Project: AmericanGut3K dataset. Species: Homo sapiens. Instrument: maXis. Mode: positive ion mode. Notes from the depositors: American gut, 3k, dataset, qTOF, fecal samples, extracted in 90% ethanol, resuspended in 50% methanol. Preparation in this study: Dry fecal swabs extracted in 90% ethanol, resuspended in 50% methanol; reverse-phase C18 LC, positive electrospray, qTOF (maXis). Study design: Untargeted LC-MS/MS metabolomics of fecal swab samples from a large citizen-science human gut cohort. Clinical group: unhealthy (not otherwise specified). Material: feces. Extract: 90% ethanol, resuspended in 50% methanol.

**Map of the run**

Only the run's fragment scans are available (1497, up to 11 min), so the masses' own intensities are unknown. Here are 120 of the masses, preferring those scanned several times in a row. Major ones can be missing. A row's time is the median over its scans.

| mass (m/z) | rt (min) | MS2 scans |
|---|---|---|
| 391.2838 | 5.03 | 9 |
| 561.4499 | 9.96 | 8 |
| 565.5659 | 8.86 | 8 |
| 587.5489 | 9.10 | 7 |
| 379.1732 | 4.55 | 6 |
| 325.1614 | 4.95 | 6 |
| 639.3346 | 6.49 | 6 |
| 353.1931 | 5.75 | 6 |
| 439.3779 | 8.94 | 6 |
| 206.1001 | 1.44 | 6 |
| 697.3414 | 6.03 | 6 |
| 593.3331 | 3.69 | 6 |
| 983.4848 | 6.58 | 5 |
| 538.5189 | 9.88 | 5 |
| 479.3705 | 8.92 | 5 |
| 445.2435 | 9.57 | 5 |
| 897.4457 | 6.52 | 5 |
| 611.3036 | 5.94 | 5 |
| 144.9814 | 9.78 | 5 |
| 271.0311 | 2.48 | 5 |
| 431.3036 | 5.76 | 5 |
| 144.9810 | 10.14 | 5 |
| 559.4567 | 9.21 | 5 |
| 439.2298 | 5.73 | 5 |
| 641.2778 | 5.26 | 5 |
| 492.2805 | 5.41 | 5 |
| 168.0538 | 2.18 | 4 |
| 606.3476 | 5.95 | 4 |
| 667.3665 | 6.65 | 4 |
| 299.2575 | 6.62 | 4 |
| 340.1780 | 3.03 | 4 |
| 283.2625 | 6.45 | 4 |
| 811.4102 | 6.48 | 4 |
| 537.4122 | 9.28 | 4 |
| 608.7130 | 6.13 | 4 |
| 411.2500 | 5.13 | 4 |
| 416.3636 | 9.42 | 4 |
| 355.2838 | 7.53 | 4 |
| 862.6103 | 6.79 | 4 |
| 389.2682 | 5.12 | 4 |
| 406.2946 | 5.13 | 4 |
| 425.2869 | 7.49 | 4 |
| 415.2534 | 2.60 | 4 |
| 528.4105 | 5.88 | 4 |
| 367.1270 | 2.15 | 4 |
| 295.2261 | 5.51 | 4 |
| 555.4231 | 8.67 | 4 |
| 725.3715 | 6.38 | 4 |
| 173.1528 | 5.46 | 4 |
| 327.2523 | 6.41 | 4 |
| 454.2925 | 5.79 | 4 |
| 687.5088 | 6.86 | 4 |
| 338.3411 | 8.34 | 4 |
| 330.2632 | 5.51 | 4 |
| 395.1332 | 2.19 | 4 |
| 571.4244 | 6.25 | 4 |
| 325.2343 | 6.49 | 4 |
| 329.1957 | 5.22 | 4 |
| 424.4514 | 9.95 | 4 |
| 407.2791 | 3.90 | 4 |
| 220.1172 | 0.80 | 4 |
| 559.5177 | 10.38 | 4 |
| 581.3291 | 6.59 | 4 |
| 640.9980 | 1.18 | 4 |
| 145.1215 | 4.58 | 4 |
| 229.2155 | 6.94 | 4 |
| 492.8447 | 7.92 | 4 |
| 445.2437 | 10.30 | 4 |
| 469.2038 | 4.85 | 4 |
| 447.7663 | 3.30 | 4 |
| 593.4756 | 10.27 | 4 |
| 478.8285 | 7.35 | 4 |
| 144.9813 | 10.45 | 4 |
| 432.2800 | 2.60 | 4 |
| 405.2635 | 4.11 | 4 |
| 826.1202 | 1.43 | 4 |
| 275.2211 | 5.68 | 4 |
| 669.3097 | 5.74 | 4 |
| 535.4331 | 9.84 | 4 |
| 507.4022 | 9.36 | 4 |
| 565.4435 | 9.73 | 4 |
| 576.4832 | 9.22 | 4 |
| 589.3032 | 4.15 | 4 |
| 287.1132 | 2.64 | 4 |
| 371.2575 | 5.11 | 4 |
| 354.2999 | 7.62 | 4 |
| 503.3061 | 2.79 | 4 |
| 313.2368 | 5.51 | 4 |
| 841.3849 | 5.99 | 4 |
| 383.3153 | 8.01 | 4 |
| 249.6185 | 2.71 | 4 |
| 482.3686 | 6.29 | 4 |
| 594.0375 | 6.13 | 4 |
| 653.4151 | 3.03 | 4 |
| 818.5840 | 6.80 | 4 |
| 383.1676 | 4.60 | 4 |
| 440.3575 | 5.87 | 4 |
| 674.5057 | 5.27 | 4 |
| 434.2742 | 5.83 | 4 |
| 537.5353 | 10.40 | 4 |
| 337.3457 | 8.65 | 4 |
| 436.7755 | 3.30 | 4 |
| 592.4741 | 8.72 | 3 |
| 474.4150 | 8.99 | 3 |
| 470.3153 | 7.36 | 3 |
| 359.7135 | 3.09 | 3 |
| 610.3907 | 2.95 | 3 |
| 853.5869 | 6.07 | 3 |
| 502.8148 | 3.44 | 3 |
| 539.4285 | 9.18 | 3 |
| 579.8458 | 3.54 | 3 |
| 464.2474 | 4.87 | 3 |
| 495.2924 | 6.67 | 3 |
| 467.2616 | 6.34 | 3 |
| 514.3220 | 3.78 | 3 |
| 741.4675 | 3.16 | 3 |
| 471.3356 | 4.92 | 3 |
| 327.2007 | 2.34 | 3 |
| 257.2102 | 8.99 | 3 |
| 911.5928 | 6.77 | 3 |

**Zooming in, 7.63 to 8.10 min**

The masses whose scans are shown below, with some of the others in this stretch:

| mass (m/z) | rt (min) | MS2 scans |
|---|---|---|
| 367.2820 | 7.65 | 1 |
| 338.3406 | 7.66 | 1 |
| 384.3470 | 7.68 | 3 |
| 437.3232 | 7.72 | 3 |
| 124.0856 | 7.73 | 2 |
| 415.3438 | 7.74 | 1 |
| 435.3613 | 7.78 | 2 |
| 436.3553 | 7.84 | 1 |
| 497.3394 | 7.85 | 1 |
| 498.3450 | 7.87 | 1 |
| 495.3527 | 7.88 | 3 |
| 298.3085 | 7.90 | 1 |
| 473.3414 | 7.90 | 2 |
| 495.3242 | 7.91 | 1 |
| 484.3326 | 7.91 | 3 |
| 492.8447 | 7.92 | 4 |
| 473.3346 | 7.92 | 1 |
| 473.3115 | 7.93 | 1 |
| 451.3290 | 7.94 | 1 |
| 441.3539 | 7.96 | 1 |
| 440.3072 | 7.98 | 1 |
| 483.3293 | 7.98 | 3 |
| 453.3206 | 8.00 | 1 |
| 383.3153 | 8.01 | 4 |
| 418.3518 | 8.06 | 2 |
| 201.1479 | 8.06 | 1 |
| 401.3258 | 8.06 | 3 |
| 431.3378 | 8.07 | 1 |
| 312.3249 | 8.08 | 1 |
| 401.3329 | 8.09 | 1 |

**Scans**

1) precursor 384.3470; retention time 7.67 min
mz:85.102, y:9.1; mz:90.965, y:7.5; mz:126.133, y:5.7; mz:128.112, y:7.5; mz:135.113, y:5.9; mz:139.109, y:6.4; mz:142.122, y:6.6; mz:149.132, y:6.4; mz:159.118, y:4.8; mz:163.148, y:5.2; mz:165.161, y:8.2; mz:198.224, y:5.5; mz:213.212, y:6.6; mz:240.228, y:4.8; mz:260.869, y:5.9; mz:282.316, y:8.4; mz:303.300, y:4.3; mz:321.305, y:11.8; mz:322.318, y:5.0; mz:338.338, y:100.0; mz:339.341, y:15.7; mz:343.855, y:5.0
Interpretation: Ion formula C23H46NO3+; adduct and structure open. This scan alone may not settle the call.

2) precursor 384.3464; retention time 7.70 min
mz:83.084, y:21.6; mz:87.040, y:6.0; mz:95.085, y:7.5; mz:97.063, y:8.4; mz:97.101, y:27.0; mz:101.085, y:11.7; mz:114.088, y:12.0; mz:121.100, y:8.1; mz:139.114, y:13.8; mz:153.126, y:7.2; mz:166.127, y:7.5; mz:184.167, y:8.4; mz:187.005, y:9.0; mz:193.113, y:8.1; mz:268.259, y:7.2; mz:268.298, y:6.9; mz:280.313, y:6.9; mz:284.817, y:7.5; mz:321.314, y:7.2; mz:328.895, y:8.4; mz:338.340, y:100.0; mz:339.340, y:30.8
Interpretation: Ion formula C23H46NO3+; adduct and structure open. (p = 0.99).
Peaks: 338.340 C22H44NO+ | 321.314 C22H41O+ | 268.298 C18H38N+ | 97.101 C7H13+ | 95.085 C7H11+ | 83.084 C6H11+

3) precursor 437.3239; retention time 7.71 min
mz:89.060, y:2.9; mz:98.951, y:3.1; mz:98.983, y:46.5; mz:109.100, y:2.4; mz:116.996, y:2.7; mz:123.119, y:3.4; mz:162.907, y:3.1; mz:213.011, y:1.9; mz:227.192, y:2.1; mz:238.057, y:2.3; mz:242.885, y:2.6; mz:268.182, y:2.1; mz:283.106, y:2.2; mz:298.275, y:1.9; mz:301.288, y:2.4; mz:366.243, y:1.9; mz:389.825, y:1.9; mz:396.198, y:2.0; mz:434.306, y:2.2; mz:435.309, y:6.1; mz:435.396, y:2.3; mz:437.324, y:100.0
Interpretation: Tentative composition C24H46NaO5+. This ion alone may not settle the call. (p = 0.68).
Peaks: 437.324 C24H46NaO5+ precursor | 301.288 C22H37+

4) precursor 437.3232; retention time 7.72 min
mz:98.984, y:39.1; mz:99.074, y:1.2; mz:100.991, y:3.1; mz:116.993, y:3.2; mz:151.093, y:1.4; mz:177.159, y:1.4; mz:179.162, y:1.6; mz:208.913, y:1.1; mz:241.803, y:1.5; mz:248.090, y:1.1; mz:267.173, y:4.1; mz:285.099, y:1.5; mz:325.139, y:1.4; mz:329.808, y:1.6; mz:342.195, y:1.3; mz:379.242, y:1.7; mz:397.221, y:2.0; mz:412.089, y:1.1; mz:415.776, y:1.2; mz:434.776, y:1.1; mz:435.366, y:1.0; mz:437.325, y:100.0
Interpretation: Tentative composition C24H46NaO5+. This ion alone may not settle the call. (p = 0.70)

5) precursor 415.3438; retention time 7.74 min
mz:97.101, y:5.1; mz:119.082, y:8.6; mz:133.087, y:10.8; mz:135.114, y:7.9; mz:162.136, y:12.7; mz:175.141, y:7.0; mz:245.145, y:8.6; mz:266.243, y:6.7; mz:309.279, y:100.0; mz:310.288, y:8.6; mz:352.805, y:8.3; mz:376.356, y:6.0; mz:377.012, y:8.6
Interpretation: Tentatively 2-[2-(2-hydroxyethoxy)ethoxy]ethyl (Z)-octadec-9-enoate, CCCCCCCCC=CCCCCCCCC(=O)OCCOCCOCCO or a related isomer (C24H46O5, [M+H]+). This scan alone may not settle the call. (p = 0.53).
Peaks: 309.279 C20H37O2+ | 97.101 C7H13+

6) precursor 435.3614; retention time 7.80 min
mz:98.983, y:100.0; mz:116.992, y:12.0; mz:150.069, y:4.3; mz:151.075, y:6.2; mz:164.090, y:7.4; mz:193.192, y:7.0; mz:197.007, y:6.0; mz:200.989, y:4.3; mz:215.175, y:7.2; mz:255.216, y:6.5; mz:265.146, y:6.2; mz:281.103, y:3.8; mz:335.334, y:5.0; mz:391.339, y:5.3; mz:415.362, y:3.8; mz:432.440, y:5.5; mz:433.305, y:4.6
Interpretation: Tentatively Tris(2-ethylhexyl)phosphate, CCCCC(CC)COP(=O)(OCC(CC)CCCC)OCC(CC)CCCC or a related isomer (C24H51O4P, [M+H]+). This scan alone may not settle the call. (p = 0.59).
Structure candidates for C24H51O4P [M+H]+, most likely first: Tris(2-ethylhexyl)phosphate, CCCCC(CC)COP(=O)(OCC(CC)CCCC)OCC(CC)CCCC (35%) | trioctyl phosphate, CCCCCCCCOP(=O)(OCCCCCCCC)OCCCCCCCC (4%) | didodecyl hydrogen phosphate, CCCCCCCCCCCCOP(=O)(O)OCCCCCCCCCCCC (4%) | something else (57%)
Peaks: 98.983 H4O4P+

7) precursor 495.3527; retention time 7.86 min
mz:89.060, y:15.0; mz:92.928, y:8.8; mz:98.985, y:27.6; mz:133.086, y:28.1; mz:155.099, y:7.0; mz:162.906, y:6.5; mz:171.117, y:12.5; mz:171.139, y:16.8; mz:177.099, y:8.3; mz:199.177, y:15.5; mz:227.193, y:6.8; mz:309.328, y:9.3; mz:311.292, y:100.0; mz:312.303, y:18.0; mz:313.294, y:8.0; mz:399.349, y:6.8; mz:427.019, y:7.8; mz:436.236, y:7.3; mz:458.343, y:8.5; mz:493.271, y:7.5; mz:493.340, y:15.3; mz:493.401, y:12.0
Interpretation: Tentative composition C24H52N2O6P+. This scan alone may not settle the call. (p = 0.68).
Peaks: 311.292 C20H39O2+ | 171.117 C13H15+

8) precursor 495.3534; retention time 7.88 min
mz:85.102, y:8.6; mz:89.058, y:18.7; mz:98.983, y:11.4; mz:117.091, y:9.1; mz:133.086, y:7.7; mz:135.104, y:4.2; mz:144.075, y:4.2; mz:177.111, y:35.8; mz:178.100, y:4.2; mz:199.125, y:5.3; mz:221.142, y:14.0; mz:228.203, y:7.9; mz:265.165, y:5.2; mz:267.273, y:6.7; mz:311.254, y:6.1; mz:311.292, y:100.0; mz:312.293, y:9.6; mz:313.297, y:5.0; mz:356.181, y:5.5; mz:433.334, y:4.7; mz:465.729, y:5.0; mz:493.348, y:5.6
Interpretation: Tentative composition C24H52N2O6P+. This scan alone may not settle the call. (p = 0.71).
Peaks: 311.292 C20H39O2+ | 117.091 C6H13O2+ | 85.102 C6H13+

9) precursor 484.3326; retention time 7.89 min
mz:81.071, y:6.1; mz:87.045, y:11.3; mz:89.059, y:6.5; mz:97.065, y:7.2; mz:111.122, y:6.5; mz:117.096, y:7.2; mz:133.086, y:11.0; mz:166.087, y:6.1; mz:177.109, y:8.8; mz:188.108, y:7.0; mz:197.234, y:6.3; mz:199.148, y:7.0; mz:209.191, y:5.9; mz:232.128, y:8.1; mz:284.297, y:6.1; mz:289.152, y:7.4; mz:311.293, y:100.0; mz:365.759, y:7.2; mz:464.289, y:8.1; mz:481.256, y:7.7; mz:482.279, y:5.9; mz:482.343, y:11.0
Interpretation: By mass alone: 133.086 C6H13O3+, 97.065 C6H9O+, 89.059 C4H9O2+. No formula scored well. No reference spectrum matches.

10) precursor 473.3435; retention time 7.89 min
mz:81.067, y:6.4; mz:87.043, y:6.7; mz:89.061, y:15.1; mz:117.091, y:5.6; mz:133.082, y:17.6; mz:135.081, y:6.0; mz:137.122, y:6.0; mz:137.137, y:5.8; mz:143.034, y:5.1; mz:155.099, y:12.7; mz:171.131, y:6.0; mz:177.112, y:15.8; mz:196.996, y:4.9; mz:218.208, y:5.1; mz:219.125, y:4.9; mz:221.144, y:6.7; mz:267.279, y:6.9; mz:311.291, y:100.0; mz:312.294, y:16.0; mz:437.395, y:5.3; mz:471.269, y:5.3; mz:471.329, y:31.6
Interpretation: Mass differences fit C6H10O5 to 311.291. By mass alone: 117.091 C6H13O2+, 87.043 C4H7O2+. No formula scored well. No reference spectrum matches.

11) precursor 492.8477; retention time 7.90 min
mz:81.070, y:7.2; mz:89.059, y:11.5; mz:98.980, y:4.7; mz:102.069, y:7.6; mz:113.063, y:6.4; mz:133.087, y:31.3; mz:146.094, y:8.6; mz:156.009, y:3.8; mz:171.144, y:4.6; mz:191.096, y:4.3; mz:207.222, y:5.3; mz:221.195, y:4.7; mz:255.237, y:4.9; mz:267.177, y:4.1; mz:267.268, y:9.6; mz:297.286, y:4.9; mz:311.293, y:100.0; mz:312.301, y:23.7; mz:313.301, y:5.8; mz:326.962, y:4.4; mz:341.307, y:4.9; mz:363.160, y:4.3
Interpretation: By mass alone: 89.059 C4H9O2+, 81.070 C6H9+. No formula scored well. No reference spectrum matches.

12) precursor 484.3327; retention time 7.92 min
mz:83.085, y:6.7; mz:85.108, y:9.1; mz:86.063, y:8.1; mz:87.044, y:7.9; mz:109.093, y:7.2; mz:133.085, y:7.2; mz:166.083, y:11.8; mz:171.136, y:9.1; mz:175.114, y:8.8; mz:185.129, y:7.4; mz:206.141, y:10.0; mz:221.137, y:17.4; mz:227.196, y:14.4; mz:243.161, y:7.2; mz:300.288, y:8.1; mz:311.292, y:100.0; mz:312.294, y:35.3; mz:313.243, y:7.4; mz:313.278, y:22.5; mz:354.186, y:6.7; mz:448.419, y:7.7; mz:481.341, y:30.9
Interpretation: By mass alone: 87.044 C4H7O2+, 83.085 C6H11+. No formula scored well. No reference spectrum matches.

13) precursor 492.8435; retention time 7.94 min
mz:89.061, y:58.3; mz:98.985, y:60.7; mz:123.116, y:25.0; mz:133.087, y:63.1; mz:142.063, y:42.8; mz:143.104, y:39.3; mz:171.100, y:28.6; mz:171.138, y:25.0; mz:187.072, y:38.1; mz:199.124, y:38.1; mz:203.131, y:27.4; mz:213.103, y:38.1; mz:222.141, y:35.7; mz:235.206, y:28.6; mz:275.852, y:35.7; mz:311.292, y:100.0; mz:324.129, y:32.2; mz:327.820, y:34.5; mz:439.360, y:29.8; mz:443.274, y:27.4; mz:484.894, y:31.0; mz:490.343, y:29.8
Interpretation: By mass alone: 133.087 C6H13O3+, 123.116 C9H15+. Commonly read as 133.087 (polyethylene glycol unit), though other structures fit. No formula scored well. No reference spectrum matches.

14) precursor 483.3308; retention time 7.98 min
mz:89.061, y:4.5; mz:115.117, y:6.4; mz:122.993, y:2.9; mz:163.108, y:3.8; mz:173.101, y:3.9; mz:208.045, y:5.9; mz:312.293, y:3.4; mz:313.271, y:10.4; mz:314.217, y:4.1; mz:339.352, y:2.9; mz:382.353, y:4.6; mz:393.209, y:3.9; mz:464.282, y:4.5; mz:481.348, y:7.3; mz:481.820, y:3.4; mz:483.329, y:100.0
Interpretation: Tentative composition C25H48NaO7+. This ion alone may not settle the call.

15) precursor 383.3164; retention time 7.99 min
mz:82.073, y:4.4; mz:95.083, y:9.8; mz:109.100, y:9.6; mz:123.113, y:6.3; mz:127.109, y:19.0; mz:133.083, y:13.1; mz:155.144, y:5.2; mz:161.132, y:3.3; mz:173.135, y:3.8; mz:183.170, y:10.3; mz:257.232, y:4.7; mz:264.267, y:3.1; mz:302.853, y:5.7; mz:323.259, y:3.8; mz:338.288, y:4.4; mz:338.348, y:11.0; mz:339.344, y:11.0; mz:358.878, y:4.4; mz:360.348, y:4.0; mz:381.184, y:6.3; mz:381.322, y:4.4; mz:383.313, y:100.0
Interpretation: Ion formula C23H43O4+; adduct and structure open. This scan alone may not settle the call.

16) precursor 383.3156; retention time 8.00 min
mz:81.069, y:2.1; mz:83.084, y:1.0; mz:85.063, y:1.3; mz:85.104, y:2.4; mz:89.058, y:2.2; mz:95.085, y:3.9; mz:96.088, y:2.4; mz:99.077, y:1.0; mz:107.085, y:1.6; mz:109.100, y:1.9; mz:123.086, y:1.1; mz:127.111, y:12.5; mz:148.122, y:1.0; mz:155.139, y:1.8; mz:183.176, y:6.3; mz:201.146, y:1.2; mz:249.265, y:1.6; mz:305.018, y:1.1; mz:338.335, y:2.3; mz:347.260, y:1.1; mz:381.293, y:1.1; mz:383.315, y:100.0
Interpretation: Tentative composition C23H43O4+.

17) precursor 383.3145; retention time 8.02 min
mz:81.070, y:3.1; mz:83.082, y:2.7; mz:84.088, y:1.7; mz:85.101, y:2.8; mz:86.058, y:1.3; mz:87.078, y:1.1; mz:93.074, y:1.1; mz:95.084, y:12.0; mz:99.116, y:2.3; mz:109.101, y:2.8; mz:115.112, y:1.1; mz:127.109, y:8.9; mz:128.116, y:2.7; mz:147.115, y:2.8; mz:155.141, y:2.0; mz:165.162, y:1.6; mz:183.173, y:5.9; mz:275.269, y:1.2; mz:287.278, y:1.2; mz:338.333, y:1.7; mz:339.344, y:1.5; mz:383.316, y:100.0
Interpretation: Tentative composition C23H43O4+.

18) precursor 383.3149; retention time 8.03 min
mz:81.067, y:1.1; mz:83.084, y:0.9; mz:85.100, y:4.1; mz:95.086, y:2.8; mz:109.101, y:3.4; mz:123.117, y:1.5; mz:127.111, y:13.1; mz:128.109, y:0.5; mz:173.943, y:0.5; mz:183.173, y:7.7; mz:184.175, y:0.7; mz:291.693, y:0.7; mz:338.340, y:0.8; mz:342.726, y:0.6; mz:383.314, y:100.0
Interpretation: Tentative composition C23H43O4+.
Peaks: 383.314 C23H43O4+ precursor | 183.173 C12H23O+ | 127.111 C8H15O+ | 123.117 C9H15+ | 109.101 C8H13+ | 95.086 C7H11+ | 85.100 C6H13+

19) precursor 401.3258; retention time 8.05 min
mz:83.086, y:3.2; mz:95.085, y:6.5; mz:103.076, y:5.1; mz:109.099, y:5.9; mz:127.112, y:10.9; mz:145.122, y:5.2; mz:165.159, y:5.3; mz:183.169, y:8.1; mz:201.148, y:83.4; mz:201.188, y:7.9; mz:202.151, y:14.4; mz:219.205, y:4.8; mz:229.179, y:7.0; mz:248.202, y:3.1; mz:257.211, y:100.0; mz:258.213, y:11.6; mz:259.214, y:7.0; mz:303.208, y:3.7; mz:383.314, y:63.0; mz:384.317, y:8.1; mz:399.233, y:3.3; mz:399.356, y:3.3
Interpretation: Ion C23H45O5+, likely [M+H]+ of C23H44O5; structure open. (p = 0.98).
Peaks: 383.314 C23H43O4+ | 257.211 C15H29O3+ | 229.179 C13H25O3+ | 201.148 C11H21O3+ | 145.122 C8H17O2+ | 127.112 C8H15O+ | 103.076 C5H11O2+ | 95.085 C7H11+

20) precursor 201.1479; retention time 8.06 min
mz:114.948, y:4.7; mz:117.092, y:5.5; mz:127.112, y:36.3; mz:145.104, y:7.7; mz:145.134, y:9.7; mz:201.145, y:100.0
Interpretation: By mass alone: 145.134 C7H17N2O+, 127.112 C8H15O+. Candidate ion formulas, none certain: C11H21O3+ 0.10. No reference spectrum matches.

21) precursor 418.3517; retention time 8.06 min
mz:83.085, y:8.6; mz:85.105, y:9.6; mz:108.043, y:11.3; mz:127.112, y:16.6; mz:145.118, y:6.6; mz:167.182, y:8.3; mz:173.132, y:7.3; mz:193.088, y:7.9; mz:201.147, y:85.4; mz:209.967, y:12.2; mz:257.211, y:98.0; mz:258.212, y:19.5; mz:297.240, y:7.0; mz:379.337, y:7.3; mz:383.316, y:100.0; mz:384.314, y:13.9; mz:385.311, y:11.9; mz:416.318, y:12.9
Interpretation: Appears at about the same time as scan 19, and together they fit one molecule, C23H44O5, as [M+H]+ there and [M+NH4]+ here. The ion is then C23H48NO5+.
Peaks: 383.316 C23H43O4+ | 257.211 C15H29O3+ | 201.147 C11H21O3+ | 173.132 C13H17+ | 127.112 C8H15O+ | 83.085 C6H11+

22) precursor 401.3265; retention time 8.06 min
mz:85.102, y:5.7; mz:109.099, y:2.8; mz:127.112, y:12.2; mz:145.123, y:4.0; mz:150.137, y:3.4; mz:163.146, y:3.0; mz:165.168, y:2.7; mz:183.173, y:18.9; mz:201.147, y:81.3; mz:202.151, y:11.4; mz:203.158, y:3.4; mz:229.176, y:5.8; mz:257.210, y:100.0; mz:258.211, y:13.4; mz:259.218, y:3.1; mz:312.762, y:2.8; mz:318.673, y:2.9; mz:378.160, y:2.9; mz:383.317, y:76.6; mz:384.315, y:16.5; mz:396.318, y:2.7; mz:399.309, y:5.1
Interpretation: Ion C23H45O5+, likely [M+H]+ of C23H44O5; structure open. (p = 0.98).
Peaks: 383.317 C23H43O4+ | 257.210 C15H29O3+ | 201.147 C11H21O3+ | 183.173 C12H23O+ | 127.112 C8H15O+ | 85.102 C6H13+

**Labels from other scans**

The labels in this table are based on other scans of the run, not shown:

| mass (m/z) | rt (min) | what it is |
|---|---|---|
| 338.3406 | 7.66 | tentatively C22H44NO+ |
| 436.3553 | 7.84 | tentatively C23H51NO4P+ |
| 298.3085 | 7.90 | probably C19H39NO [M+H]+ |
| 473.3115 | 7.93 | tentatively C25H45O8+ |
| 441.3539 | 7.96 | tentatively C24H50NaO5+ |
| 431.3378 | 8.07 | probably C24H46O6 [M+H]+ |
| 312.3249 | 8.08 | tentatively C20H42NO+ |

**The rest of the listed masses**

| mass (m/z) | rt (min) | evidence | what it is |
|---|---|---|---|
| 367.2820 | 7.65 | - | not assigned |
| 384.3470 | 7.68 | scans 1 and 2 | probably C23H46NO3+ |
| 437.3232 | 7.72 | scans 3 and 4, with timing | probably [M+Na]+ of the molecule that gives 415.3438 (C24H46O5), usually a lab contaminant |
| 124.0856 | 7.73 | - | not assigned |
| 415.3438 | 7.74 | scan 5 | tentatively 2-[2-(2-hydroxyethoxy)ethoxy]ethyl (Z)-octadec-9-enoate or an isomer, C24H46O5 [M+H]+, usually a lab contaminant |
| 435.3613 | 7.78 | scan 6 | tentatively Tris(2-ethylhexyl)phosphate or an isomer, C24H51O4P [M+H]+, usually a lab contaminant |
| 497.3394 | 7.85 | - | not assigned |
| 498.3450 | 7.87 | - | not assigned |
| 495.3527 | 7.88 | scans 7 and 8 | tentatively C24H52N2O6P+ |
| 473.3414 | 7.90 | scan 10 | not assigned |
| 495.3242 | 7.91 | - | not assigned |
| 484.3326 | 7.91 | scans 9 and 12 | not assigned |
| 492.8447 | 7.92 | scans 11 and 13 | not assigned |
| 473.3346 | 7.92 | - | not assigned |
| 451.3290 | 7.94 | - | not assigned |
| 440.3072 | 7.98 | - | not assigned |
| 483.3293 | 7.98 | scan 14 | tentatively C25H48NaO7+ |
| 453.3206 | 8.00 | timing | probably [M+Na]+ of the molecule that gives 431.3378 (C24H46O6) |
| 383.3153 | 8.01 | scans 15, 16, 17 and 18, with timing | probably [M+H-H2O]+ of the molecule that gives 401.3258 (C23H44O5) |
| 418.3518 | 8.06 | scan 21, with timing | probably [M+NH4]+ of the molecule that gives 401.3258 (C23H44O5) |
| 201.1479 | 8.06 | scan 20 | not assigned |
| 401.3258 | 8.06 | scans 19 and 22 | probably C23H44O5 [M+H]+ |
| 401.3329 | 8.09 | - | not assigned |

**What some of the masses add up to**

- At 7.74 min, 2 masses probably come from one molecule, tentatively 2-[2-(2-hydroxyethoxy)ethoxy]ethyl (Z)-octadec-9-enoate or an isomer (C24H46O5), usually a lab contaminant: 415.3438 [M+H]+ and 437.3232 [M+Na]+.
- At 8.06 min, 3 masses probably come from one molecule, C23H44O5: 401.3258 [M+H]+, 418.3518 [M+NH4]+ and 383.3153 [M+H-H2O]+.
- At 8.07 min, 2 masses probably come from one molecule, C24H46O6: 431.3378 [M+H]+ and 453.3206 [M+Na]+.